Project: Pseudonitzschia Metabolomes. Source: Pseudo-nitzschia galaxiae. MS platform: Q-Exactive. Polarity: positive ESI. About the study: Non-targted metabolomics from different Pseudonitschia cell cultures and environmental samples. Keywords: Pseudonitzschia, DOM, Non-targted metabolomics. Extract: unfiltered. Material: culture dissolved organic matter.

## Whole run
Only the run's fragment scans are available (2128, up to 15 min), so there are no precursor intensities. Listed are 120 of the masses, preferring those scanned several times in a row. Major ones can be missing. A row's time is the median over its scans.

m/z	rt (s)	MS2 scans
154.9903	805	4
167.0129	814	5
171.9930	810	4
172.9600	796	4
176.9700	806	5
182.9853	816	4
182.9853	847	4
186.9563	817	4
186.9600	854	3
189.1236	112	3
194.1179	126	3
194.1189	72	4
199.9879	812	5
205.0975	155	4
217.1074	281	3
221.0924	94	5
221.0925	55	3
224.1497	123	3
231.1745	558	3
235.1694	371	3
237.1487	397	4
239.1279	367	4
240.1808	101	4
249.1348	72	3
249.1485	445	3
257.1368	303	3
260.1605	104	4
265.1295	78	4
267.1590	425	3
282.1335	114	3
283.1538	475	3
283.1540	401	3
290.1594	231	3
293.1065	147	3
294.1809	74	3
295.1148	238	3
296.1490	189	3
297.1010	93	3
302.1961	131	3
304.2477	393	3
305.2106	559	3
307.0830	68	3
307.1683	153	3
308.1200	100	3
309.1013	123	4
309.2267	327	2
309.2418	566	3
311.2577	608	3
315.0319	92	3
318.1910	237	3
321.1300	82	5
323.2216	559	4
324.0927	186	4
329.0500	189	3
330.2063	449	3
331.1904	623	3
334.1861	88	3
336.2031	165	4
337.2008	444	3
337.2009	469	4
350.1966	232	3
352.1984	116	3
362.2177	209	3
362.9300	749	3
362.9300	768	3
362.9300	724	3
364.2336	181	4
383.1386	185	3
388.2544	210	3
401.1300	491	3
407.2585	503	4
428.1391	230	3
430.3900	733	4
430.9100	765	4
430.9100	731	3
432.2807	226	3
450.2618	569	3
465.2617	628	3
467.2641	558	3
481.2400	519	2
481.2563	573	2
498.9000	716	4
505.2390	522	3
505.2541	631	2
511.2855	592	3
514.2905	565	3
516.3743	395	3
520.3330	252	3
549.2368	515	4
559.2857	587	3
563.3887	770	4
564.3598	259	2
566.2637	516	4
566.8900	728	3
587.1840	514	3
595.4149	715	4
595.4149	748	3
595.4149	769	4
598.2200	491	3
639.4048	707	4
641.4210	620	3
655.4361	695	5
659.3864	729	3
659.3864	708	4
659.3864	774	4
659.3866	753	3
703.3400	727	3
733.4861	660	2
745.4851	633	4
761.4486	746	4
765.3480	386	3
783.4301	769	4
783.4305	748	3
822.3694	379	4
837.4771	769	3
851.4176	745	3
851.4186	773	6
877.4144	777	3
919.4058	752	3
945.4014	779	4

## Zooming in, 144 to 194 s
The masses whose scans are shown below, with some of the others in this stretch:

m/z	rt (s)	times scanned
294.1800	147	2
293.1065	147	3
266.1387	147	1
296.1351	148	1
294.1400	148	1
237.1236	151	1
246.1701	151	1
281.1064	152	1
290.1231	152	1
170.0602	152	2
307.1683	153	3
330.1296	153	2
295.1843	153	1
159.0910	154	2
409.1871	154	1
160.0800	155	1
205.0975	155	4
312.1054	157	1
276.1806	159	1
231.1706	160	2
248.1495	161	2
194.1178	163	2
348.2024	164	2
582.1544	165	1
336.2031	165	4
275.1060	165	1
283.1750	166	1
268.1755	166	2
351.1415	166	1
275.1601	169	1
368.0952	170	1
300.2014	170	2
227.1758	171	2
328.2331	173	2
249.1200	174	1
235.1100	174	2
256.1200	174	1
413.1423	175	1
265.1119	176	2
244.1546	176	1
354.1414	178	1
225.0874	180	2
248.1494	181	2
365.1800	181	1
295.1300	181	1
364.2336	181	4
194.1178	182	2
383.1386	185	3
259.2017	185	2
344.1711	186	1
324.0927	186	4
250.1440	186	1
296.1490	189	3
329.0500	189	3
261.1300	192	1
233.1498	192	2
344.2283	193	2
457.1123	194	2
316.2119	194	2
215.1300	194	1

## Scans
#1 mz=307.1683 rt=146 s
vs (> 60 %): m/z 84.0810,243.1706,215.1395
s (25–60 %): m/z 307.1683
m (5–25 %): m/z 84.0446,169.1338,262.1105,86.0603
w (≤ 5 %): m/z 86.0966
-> Ranked ion formulas (unconfirmed): C13H27N2O4S+ 0.52. If right, neutral C13H26N2O4S, [M+H]+. Assuming C13H27N2O4S+: fragments: 262.1105 C11H20NO4S+, 243.1706 C12H23N2O3+, 215.1395 C10H19N2O3+, 169.1338 C9H17N2O+, 86.0966 C5H12N+, 86.0603 C4H8NO+, 84.0810 C5H10N+, 84.0446 C4H6NO+.

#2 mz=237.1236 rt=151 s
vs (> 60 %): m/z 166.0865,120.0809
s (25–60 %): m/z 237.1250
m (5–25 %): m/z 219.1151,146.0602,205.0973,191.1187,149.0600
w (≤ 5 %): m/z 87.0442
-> Ion C12H17N2O3+, likely [M+H]+ of C12H16N2O3; structure open. Confidence 0.97. Likely class: Carboxylic acids and derivatives.
Structure candidates for C12H16N2O3 [M+H]+, most likely first:
Ala-phe, CC(N)C(=O)NC(Cc1ccccc1)C(=O)O 0.30
other 0.70
Peak formulas, by exact mass:
m/z 87.0442 C4H7O2+
m/z 120.0809 C8H10N+
m/z 146.0602 C9H8NO+
m/z 149.0600 C9H9O2+
m/z 166.0865 C9H12NO2+
m/z 191.1187 C11H15N2O+
m/z 205.0973 C11H13N2O2+
m/z 237.1250 C12H17N2O3+ (precursor)

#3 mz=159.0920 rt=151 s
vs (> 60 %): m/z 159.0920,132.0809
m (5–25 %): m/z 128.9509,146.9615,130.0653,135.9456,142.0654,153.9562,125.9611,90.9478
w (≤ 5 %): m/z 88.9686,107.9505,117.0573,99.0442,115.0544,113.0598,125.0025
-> Composition C10H11N2+; not identified further. Confidence 1.00.
Peak formulas, by exact mass:
m/z 115.0544 C9H7+
m/z 130.0653 C9H8N+
m/z 132.0809 C9H10N+
m/z 142.0654 C10H8N+
m/z 159.0920 C10H11N2+ (precursor)

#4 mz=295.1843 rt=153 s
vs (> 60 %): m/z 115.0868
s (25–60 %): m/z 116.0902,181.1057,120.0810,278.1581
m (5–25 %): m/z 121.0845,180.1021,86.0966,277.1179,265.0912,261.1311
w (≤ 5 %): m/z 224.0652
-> Mass differences fit NH3 to 278.1581. Fragments with one fitting formula: 120.0810 C8H10N+, 115.0868 C5H11N2O+, 86.0966 C5H12N+.

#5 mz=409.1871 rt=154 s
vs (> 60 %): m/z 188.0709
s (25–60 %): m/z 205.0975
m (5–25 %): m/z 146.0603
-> Composition C22H25N4O4+; not identified further. Confidence 0.99.
Peak formulas, by exact mass:
m/z 146.0603 C9H8NO+
m/z 188.0709 C11H10NO2+
m/z 205.0975 C11H13N2O2+

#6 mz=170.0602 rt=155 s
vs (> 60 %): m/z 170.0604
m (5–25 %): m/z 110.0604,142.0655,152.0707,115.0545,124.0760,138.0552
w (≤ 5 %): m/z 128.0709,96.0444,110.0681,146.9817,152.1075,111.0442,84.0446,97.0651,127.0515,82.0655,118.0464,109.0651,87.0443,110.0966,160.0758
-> Best ion formula, uncertain: C11H8NO+. A better scan would help confirm this.

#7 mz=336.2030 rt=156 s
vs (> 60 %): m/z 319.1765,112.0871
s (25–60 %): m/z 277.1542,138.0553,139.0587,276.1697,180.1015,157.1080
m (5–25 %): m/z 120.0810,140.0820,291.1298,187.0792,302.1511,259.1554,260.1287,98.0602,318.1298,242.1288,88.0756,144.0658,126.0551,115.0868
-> Mass differences fit NH3 to 319.1765. Fragments with one fitting formula: 144.0658 C6H10NO3+, 140.0820 C6H10N3O+, 126.0551 C6H8NO2+, 120.0810 C8H10N+, 115.0868 C5H11N2O+, 112.0871 C5H10N3+, 98.0602 C5H8NO+, 88.0756 C4H10NO+. Ranked ion formulas (unconfirmed): C16H26N5O3+ 0.19.

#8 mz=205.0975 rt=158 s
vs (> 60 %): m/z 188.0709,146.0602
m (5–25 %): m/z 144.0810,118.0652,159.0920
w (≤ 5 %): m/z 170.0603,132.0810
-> Tryptophan, C11H12N2O2, [M+H]+, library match (level 2). SMILES [nH]1cc(CC(N)C(=O)O)c2ccccc12 The spectrum does not separate it from O=C(O)CNCc1c[nH]c2ccccc12.
Peak formulas, by exact mass:
m/z 118.0652 C8H8N+
m/z 132.0810 C9H10N+
m/z 144.0810 C10H10N+
m/z 146.0602 C9H8NO+
m/z 159.0920 C10H11N2+
m/z 170.0603 C11H8NO+
m/z 188.0709 C11H10NO2+

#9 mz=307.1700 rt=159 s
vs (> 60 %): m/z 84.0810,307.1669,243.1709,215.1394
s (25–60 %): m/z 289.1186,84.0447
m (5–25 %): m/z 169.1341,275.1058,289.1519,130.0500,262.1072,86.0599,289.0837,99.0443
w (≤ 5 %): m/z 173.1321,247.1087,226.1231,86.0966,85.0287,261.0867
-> Fragments with one fitting formula: 169.1341 C9H17N2O+, 130.0500 C5H8NO3+, 99.0443 C5H7O2+, 86.0599 C4H8NO+, 84.0810 C5H10N+, 84.0447 C4H6NO+.

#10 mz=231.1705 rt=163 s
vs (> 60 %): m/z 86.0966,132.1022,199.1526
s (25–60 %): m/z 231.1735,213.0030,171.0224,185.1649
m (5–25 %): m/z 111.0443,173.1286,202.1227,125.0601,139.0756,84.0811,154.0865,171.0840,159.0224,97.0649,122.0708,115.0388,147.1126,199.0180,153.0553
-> Ion C11H23N2O3+, likely [M+H]+ of C11H22N2O3; structure open. Confidence 0.84.
Peak formulas, by exact mass:
m/z 84.0811 C5H10N+
m/z 86.0966 C5H12N+
m/z 97.0649 C6H9O+
m/z 111.0443 C6H7O2+
m/z 115.0388 C5H7O3+
m/z 125.0601 C7H9O2+
m/z 132.1022 C6H14NO2+
m/z 139.0756 C8H11O2+
m/z 147.1126 C6H15N2O2+
m/z 154.0865 C8H12NO2+
m/z 173.1286 C8H17N2O2+
m/z 185.1649 C10H21N2O+

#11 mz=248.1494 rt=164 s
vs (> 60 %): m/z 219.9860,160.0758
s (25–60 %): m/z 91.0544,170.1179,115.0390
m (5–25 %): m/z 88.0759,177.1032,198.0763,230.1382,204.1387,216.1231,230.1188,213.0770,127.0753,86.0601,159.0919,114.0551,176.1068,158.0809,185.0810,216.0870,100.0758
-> Best ion formula, uncertain: C11H22NO5+. Confidence 0.57.
Peak formulas, by exact mass:
m/z 86.0601 C4H8NO+
m/z 88.0759 C4H10NO+
m/z 91.0544 C7H7+
m/z 100.0758 C5H10NO+
m/z 114.0551 C5H8NO2+
m/z 115.0390 C5H7O3+
m/z 127.0753 C7H11O2+
m/z 158.0809 C7H12NO3+
m/z 160.0758 C10H10NO+
m/z 170.1179 C9H16NO2+
m/z 176.1068 C11H14NO+
m/z 185.0810 C9H13O4+
m/z 216.1231 C10H18NO4+
m/z 230.1382 C11H20NO4+

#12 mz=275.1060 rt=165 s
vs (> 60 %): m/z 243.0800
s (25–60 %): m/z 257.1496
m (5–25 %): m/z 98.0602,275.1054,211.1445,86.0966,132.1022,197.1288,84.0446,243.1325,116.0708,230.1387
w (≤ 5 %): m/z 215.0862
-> Best ion formula, uncertain: C11H19N2O4S+. Confidence 0.68.
Structure candidates for C11H18N2O4S [M+H]+, most likely first:
COC(=O)CCCCC1SCC2NC(=O)NC21O 0.29
COC(=O)CCCCC1C2NC(=O)NC2CS1=O (in silico) 0.06
other 0.65
Peak formulas, by exact mass:
m/z 84.0446 C4H6NO+
m/z 86.0966 C5H12N+
m/z 98.0602 C5H8NO+
m/z 116.0708 C5H10NO2+
m/z 132.1022 C6H14NO2+
m/z 197.1288 C10H17N2O2+
m/z 211.1445 C11H19N2O2+
m/z 243.0800 C10H15N2O3S+
m/z 275.1054 C11H19N2O4S+ (precursor)

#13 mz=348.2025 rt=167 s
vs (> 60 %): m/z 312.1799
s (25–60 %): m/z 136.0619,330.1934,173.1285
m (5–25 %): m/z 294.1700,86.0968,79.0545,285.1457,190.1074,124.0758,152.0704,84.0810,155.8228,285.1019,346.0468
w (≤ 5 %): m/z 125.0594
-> Mass differences fit H2O to 330.1934, 3 H2O to 294.1700. Fragments with one fitting formula: 173.1285 C8H17N2O2+, 136.0619 C5H6N5+, 124.0758 C7H10NO+, 86.0968 C5H12N+, 84.0810 C5H10N+, 79.0545 C6H7+.

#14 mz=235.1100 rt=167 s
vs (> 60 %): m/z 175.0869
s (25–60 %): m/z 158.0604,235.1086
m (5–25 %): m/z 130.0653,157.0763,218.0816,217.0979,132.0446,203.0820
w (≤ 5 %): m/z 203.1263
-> Ion C12H15N2O3+, likely [M+H]+ of C12H14N2O3; structure open. Confidence 0.87.
Peak formulas, by exact mass:
m/z 130.0653 C9H8N+
m/z 132.0446 C8H6NO+
m/z 157.0763 C10H9N2+
m/z 158.0604 C10H8NO+
m/z 175.0869 C10H11N2O+
m/z 203.0820 C11H11N2O2+
m/z 217.0979 C12H13N2O2+
m/z 218.0816 C12H12NO3+
m/z 235.1086 C12H15N2O3+ (precursor)

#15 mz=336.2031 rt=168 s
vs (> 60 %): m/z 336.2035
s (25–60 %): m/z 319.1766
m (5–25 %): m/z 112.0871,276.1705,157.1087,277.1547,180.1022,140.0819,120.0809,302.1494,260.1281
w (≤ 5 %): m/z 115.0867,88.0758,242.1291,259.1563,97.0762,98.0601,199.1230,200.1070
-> Ion C16H26N5O3+, likely [M+H]+ of C16H25N5O3; structure open. Confidence 0.97.
Peak formulas, by exact mass:
m/z 88.0758 C4H10NO+
m/z 97.0762 C5H9N2+
m/z 98.0601 C5H8NO+
m/z 112.0871 C5H10N3+
m/z 115.0867 C5H11N2O+
m/z 120.0809 C8H10N+
m/z 140.0819 C6H10N3O+
m/z 157.1087 C6H13N4O+
m/z 180.1022 C10H14NO2+
m/z 199.1230 C13H15N2+
m/z 200.1070 C13H14NO+
m/z 242.1291 C14H16N3O+
m/z 259.1563 C14H19N4O+
m/z 276.1705 C15H22N3O2+
m/z 277.1547 C15H21N2O3+
m/z 319.1766 C16H23N4O3+
m/z 336.2035 C16H26N5O3+ (precursor)

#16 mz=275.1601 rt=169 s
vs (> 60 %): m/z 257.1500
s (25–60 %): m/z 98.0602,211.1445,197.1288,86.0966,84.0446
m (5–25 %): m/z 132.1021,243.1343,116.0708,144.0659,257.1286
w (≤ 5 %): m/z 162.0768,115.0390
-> Ion C12H23N2O5+, likely [M+H]+ of C12H22N2O5; structure open. Confidence 0.99. Likely class: Carboxylic acids and derivatives.
Peak formulas, by exact mass:
m/z 84.0446 C4H6NO+
m/z 86.0966 C5H12N+
m/z 98.0602 C5H8NO+
m/z 115.0390 C5H7O3+
m/z 116.0708 C5H10NO2+
m/z 132.1021 C6H14NO2+
m/z 144.0659 C6H10NO3+
m/z 162.0768 C6H12NO4+
m/z 197.1288 C10H17N2O2+
m/z 211.1445 C11H19N2O2+
m/z 243.1343 C11H19N2O4+
m/z 257.1500 C12H21N2O4+

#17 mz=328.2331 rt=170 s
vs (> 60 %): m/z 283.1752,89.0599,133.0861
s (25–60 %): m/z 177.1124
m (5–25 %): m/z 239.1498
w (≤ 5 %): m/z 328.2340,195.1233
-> [M+NH4]+ of C14H30O7; best candidate, uncertain: CCOCCOCCOCCOCCOCCOCCO. Confidence 0.63. Likely class: Organooxygen compounds.
Structure candidates for C14H30O7 [M+NH4]+, most likely first:
CCOCCOCCOCCOCCOCCOCCO 0.63
other 0.37
Peak formulas, by exact mass:
m/z 89.0599 C4H9O2+
m/z 133.0861 C6H13O3+
m/z 177.1124 C8H17O4+
m/z 195.1233 C8H19O5+
m/z 239.1498 C10H23O6+
m/z 283.1752 C12H27O7+
m/z 328.2340 C14H34NO7+ (precursor)

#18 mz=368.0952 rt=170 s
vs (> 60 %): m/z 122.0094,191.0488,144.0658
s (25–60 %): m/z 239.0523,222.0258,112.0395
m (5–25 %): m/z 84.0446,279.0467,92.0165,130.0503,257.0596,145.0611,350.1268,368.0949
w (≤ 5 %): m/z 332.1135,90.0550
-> Ion C12H22N3O6S2+, likely [M+H]+ of C12H21N3O6S2; structure open. Confidence 0.91.
Peak formulas, by exact mass:
m/z 84.0446 C4H6NO+
m/z 90.0550 C3H8NO2+
m/z 92.0165 C2H6NOS+
m/z 112.0395 C5H6NO2+
m/z 130.0503 C5H8NO3+
m/z 144.0658 C6H10NO3+
m/z 145.0611 C5H9N2O3+
m/z 191.0488 C6H11N2O3S+
m/z 222.0258 C7H12NO3S2+
m/z 239.0523 C7H15N2O3S2+
m/z 257.0596 C10H13N2O4S+
m/z 279.0467 C9H15N2O4S2+
m/z 368.0949 C12H22N3O6S2+ (precursor)

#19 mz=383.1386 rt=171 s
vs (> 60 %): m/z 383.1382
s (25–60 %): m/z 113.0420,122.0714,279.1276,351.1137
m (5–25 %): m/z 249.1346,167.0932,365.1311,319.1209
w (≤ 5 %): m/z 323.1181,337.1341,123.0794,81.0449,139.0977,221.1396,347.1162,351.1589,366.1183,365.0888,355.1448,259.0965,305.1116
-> Mass differences fit CH4O to 351.1137, CH2O2 to 337.1341, C2H4O2 to 323.1181. Ranked ion formulas (unconfirmed): C16H23N4O5S+ 0.62. If right, neutral C16H22N4O5S, [M+H]+. Assuming C16H23N4O5S+: peaks explained: 355.1448 C15H23N4O4S+, 351.1137 C15H19N4O4S+, 337.1341 C15H21N4O3S+, 323.1181 C14H19N4O3S+, 279.1276 C13H19N4OS+, 249.1346 C12H17N4O2+, 167.0932 C7H11N4O+, 139.0977 C6H11N4+, 122.0714 C6H8N3+, 113.0420 C6H9S+, 81.0449 C4H5N2+.

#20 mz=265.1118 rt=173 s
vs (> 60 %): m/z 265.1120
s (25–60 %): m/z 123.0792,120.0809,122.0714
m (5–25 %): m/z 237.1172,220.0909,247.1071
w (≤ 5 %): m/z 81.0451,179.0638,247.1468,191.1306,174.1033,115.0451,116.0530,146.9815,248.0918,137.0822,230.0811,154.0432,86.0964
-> Best ion formula, uncertain: C12H17N4OS+. Confidence 0.69. Likely class: Diazines.
Peak formulas, by exact mass:
m/z 81.0451 C4H5N2+
m/z 86.0964 C5H12N+
m/z 116.0530 C5H10NS+
m/z 120.0809 C8H10N+
m/z 122.0714 C6H8N3+
m/z 123.0792 C6H9N3+•
m/z 137.0822 C6H9N4+
m/z 154.0432 C6H8N3S+
m/z 174.1033 C10H12N3+
m/z 179.0638 C9H11N2S+
m/z 220.0909 C11H14N3S+
m/z 237.1172 C11H17N4S+
m/z 265.1120 C12H17N4OS+ (precursor)

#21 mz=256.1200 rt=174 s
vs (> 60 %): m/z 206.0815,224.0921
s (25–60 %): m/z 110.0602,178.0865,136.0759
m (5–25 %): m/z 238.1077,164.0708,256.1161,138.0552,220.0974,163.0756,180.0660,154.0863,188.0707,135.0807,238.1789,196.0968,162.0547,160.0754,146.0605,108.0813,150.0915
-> Fragments with one fitting formula: 154.0863 C8H12NO2+, 150.0915 C9H12NO+, 138.0552 C7H8NO2+, 136.0759 C8H10NO+, 135.0807 C9H11O+, 110.0602 C6H8NO+, 108.0813 C7H10N+.

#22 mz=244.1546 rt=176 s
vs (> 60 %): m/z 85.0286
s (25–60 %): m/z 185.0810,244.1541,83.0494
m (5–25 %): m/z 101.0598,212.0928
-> Composition C12H22NO4+; not identified further. Confidence 1.00. Likely class: Fatty Acyls.
Peak formulas, by exact mass:
m/z 83.0494 C5H7O+
m/z 85.0286 C4H5O2+
m/z 101.0598 C5H9O2+
m/z 185.0810 C9H13O4+
m/z 244.1541 C12H22NO4+ (precursor)

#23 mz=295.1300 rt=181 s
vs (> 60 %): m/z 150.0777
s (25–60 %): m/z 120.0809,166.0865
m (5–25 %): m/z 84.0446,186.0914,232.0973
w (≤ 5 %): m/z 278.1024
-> [M+H]+ of C14H18N2O5, probably Glutamylphenylalanine, NC(CCC(=O)NC(Cc1ccccc1)C(=O)O)C(=O)O. Confidence 0.77.
Structure candidates for C14H18N2O5 [M+H]+, most likely first:
Glutamylphenylalanine, NC(CCC(=O)NC(Cc1ccccc1)C(=O)O)C(=O)O 0.77
other 0.23
Peak formulas, by exact mass:
m/z 84.0446 C4H6NO+
m/z 120.0809 C8H10N+ phenylalanine immonium
m/z 166.0865 C9H12NO2+ (piece *NC(Cc1ccccc1)C(=O)O)
m/z 186.0914 C12H12NO+
m/z 232.0973 C13H14NO3+
m/z 278.1024 C14H16NO5+

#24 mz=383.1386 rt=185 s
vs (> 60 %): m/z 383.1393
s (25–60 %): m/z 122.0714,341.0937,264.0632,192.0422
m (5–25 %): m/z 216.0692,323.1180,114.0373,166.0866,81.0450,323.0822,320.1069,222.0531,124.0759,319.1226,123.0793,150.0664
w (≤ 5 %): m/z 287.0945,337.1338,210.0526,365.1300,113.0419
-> Ion C16H23N4O5S+, likely [M+H]+ of C16H22N4O5S; structure open. A better scan would help confirm this. Confidence 0.72.
Peak formulas, by exact mass:
m/z 81.0450 C4H5N2+
m/z 113.0419 C6H9S+
m/z 114.0373 C5H8NS+
m/z 122.0714 C6H8N3+
m/z 123.0793 C6H9N3+•
m/z 150.0664 C7H8N3O+
m/z 166.0866 C9H12NO2+
m/z 192.0422 C10H8O4+•
m/z 216.0692 C9H14NO3S+
m/z 222.0531 C11H10O5+•
m/z 287.0945 C13H19O5S+
m/z 319.1226 C15H19N4O2S+
m/z 320.1069 C15H18N3O3S+
m/z 323.0822 C13H15N4O4S+
m/z 323.1180 C14H19N4O3S+
m/z 337.1338 C15H21N4O3S+
m/z 383.1393 C16H23N4O5S+ (precursor)

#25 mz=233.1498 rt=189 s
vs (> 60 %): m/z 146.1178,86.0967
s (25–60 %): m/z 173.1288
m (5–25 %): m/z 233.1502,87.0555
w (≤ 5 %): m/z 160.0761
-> Ion C10H21N2O4+, likely [M+H]+ of C10H20N2O4; structure open. Confidence 0.96. Likely class: Carboxylic acids and derivatives.
Structure candidates for C10H20N2O4 [M+H]+, most likely first:
CCC(C)C(NC(=O)C(N)CO)C(=O)OC (in silico) 0.12
other 0.88
Peak formulas, by exact mass:
m/z 86.0967 C5H12N+
m/z 87.0555 C3H7N2O+
m/z 146.1178 C7H16NO2+
m/z 173.1288 C8H17N2O2+
m/z 233.1502 C10H21N2O4+ (precursor)

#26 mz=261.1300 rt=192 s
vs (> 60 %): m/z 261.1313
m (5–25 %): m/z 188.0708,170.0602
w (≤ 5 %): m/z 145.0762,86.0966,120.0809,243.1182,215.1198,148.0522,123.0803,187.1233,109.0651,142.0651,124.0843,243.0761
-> Fragments with one fitting formula: 123.0803 C8H11O+, 109.0651 C7H9O+.

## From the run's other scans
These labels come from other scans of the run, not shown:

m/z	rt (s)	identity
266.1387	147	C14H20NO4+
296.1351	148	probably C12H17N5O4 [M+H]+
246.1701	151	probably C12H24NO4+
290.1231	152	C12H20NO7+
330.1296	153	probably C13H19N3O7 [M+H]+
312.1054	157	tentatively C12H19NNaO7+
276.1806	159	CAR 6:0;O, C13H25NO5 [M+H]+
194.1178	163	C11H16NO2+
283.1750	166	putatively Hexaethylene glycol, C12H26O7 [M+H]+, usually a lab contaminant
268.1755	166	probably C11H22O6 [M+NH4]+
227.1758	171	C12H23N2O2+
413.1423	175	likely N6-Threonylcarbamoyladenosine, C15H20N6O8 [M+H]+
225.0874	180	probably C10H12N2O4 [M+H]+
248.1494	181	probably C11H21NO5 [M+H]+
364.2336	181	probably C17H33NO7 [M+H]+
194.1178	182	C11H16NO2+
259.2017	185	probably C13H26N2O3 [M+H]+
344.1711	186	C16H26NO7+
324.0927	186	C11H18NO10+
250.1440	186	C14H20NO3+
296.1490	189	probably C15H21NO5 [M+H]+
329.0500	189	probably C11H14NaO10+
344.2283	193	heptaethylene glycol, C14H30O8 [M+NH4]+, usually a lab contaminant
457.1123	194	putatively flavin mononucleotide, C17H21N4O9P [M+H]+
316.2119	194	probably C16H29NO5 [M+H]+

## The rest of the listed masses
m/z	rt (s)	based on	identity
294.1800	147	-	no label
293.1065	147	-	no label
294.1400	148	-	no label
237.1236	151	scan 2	probably C12H16N2O3 [M+H]+
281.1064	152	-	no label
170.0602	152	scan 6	tentatively C11H8NO+
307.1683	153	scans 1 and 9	no label
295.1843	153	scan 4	no label
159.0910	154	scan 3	C10H11N2+
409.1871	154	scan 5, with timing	probably [2M+H]+ of the molecule that gives 205.0975 (putatively Tryptophan or an isomer)
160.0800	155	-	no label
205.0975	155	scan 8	putatively Tryptophan or an isomer, C11H12N2O2 [M+H]+
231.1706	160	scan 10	probably C11H22N2O3 [M+H]+
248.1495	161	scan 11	tentatively C11H22NO5+
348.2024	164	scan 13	no label
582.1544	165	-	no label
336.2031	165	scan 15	probably C16H25N5O3 [M+H]+
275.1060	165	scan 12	tentatively C11H19N2O4S+
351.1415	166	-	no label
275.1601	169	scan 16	probably C12H22N2O5 [M+H]+
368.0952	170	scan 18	probably C12H21N3O6S2 [M+H]+
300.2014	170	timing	probably [M+NH4]+ of the molecule that gives 283.1750 (putatively Hexaethylene glycol), usually a lab contaminant
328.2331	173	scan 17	tentatively CCOCCOCCOCCOCCOCCOCCO, C14H30O7 [M+NH4]+, usually a lab contaminant
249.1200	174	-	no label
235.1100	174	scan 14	probably C12H14N2O3 [M+H]+
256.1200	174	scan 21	no label
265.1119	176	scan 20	tentatively C12H17N4OS+
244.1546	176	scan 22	C12H22NO4+
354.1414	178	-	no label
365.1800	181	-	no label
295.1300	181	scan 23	likely Glutamylphenylalanine, C14H18N2O5 [M+H]+
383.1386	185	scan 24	probably C16H22N4O5S [M+H]+
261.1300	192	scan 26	no label
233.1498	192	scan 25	probably C10H20N2O4 [M+H]+
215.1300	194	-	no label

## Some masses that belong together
- At 155 s, 2 masses probably come from one molecule, putatively Tryptophan or an isomer (C11H12N2O2): 205.0975 [M+H]+ and 409.1871 [2M+H]+.
- At 166 s, 2 masses probably come from one molecule, putatively Hexaethylene glycol (C12H26O7), usually a lab contaminant: 283.1750 [M+H]+ and 300.2014 [M+NH4]+.